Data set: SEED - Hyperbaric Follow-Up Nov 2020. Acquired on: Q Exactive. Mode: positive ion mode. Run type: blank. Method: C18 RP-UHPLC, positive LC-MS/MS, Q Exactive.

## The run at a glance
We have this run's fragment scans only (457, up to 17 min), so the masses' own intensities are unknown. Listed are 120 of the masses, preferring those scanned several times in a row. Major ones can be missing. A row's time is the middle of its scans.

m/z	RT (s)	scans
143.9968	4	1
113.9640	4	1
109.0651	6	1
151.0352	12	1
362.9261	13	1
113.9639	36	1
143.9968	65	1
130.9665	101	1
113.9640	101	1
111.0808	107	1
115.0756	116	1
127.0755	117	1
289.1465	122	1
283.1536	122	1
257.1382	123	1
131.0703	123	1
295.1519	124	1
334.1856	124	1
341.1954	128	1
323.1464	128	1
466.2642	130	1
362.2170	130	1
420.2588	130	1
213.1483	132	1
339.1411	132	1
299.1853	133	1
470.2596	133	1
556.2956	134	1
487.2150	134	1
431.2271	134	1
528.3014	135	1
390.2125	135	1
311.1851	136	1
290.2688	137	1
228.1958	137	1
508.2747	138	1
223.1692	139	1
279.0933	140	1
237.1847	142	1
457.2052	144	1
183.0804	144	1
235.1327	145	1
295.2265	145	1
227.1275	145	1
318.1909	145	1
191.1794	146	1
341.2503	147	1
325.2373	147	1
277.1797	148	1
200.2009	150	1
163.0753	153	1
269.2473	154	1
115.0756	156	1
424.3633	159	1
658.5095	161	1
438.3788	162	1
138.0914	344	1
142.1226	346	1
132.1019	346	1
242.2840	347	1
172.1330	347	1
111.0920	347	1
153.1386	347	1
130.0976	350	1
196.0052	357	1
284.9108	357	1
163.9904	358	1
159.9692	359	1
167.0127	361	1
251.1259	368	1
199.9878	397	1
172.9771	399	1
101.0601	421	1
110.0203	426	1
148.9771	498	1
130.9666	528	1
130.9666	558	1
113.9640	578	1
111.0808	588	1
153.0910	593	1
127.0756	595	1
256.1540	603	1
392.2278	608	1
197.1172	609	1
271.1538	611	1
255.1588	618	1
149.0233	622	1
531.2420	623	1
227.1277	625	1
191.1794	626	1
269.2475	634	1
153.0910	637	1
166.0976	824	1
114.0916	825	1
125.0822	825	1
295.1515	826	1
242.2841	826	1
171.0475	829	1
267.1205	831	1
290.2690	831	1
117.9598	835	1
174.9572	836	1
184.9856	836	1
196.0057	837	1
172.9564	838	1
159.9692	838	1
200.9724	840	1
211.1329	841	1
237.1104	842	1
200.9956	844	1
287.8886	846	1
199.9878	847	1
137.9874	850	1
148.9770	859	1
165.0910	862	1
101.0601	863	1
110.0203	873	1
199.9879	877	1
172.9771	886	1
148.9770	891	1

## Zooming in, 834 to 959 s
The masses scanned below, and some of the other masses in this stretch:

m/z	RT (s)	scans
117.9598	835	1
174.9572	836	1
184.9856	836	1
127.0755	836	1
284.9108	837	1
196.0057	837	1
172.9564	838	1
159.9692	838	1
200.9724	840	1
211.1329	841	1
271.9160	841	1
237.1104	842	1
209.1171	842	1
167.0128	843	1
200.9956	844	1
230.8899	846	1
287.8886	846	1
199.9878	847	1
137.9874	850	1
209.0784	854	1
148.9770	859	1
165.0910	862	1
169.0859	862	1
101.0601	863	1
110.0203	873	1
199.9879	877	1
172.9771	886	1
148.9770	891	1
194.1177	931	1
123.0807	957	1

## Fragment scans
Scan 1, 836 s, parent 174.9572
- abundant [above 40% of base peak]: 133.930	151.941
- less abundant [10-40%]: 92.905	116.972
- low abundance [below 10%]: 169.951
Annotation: Likely inorganic or metal-containing ion.

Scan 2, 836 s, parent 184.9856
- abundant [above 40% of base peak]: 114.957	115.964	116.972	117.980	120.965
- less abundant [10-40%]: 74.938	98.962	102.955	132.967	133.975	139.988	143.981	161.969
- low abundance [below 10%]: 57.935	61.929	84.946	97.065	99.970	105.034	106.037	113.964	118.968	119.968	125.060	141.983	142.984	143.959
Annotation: Likely inorganic or metal-containing ion.

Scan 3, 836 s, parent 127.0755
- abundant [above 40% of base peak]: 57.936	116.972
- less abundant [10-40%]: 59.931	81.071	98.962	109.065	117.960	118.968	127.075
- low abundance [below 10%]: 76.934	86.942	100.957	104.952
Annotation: Ion C7H11O2+, likely [M+H]+ of C7H10O2; structure open. Much of the strong signal is not assigned to this ion.

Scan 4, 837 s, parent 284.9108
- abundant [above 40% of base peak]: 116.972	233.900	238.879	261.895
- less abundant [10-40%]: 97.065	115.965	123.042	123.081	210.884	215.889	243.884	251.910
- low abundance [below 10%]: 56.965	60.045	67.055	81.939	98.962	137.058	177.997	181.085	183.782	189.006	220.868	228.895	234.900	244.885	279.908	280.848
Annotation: Likely inorganic or metal-containing ion.

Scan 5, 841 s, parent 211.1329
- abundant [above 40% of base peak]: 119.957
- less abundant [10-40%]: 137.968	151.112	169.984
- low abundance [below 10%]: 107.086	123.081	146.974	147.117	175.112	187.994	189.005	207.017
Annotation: Ion formula C12H19O3+; adduct and structure open. This ion alone may not settle the call. Much of the strong signal is not assigned to this ion.

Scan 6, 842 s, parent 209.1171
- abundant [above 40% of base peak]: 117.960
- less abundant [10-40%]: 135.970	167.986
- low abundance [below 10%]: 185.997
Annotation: Ion formula probably C12H17O3+. This ion alone may not settle the call. Much of the strong signal is not assigned to this ion.

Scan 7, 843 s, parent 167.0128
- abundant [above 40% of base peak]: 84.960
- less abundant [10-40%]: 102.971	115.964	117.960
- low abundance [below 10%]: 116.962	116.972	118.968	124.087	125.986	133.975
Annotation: Likely inorganic or metal-containing ion.

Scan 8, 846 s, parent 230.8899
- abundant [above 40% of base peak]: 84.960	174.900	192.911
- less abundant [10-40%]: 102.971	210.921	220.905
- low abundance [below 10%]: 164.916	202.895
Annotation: Likely inorganic or metal-containing ion.

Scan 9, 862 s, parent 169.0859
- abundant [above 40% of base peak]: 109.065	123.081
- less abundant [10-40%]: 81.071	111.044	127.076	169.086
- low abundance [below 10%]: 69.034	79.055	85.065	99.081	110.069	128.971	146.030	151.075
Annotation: Ion C9H13O3+, likely [M+H]+ of C9H12O3; structure open.
Peak formulas, by exact mass:
m/z 69.034 C4H5O+
m/z 79.055 C6H7+ loss of C3H6O3
m/z 81.071 C6H9+ loss of C3H4O3
m/z 85.065 C5H9O+ loss of C4H4O2
m/z 99.081 C6H11O+ loss of C3H2O2
m/z 109.065 C7H9O+ loss of C2H4O2
m/z 111.044 C6H7O2+ loss of C3H6O
m/z 123.081 C8H11O+ loss of CH2O2
m/z 127.076 C7H11O2+ loss of C2H2O
m/z 151.075 C9H11O2+ loss of H2O
m/z 169.086 precursor
Candidates for C9H12O3 [M+H]+, with the chance of each:
3-methyl-2-(3-oxobutyl)-2H-furan-5-one, CC(=O)CCC1OC(=O)C=C1C 0.23
3,5-dimethyl-5-(2-oxopropyl)furan-2-one, CC(=O)CC1(C)C=C(C)C(=O)O1 0.10
CC(=O)CCC1=C(C)COC1=O (in silico) 0.05
none of these 0.62

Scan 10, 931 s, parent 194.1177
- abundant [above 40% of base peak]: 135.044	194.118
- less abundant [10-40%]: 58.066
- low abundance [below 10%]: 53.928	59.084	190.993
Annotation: Ion C11H16NO2+, likely [M+H]+ of C11H15NO2; structure open.
Peak formulas, by exact mass:
m/z 58.066 C3H8N+
m/z 135.044 C8H7O2+ loss of C3H9N
m/z 194.118 precursor
Candidates for C11H15NO2 [M+H]+, with the chance of each:
1,3-Benzodioxolylbutanamine, CCC(N)Cc1ccc2c(c1)OCO2 0.11
CNC(C)Cc1cccc(C(=O)O)c1 (in silico) 0.04
none of these 0.85

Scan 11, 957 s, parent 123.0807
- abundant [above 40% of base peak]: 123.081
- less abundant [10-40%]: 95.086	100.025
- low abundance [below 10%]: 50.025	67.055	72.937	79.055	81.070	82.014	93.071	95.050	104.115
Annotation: Ion formula C8H11O+; adduct and structure open.
Peak formulas, by exact mass:
m/z 67.055 C5H7+ loss of C3H4O
m/z 79.055 C6H7+ loss of C2H4O
m/z 81.070 C6H9+ loss of C2H2O
m/z 93.071 C7H9+ loss of CH2O
m/z 95.050 C6H7O+ loss of C2H4
m/z 95.086 C7H11+ loss of CO
m/z 123.081 precursor
Candidates for C8H10O [M+H]+, with the chance of each:
cyclohepta-1,6-diene-1-carbaldehyde, O=CC1=CCCCC=C1 0.10
7-methylbicyclo[2.2.1]hept-5-en-2-one, CC1C2C=CC1C(=O)C2 0.09
3,3a,4,5-tetrahydro-1H-pentalen-2-one, O=C1CC2=CCCC2C1 0.08
none of these 0.73

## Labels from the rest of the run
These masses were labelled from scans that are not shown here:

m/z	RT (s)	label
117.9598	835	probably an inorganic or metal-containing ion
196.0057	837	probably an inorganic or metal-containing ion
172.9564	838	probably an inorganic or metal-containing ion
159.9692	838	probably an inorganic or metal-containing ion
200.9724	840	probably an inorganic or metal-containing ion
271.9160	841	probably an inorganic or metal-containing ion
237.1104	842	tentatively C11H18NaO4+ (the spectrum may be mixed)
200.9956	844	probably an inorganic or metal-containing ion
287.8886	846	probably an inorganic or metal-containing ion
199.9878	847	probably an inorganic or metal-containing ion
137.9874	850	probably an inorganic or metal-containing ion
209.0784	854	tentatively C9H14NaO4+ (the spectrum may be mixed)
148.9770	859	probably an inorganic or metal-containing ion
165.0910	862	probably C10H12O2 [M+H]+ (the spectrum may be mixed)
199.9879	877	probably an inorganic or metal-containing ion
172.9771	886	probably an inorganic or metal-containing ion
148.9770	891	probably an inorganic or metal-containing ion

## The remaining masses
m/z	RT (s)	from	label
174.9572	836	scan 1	probably an inorganic or metal-containing ion
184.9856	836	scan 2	probably an inorganic or metal-containing ion
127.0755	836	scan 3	probably C7H10O2 [M+H]+ (the spectrum may be mixed)
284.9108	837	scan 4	probably an inorganic or metal-containing ion
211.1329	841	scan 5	probably C12H19O3+ (the spectrum may be mixed)
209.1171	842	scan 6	tentatively C12H17O3+ (the spectrum may be mixed)
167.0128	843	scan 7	probably an inorganic or metal-containing ion
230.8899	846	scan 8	probably an inorganic or metal-containing ion
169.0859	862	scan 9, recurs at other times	probably C9H12O3 [M+H]+ (perhaps background, or a peak's tail)
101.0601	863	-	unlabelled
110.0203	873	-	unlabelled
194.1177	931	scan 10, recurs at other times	probably C11H15NO2 [M+H]+ (perhaps background, or a peak's tail)
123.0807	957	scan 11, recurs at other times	C8H11O+ (perhaps background, or a peak's tail)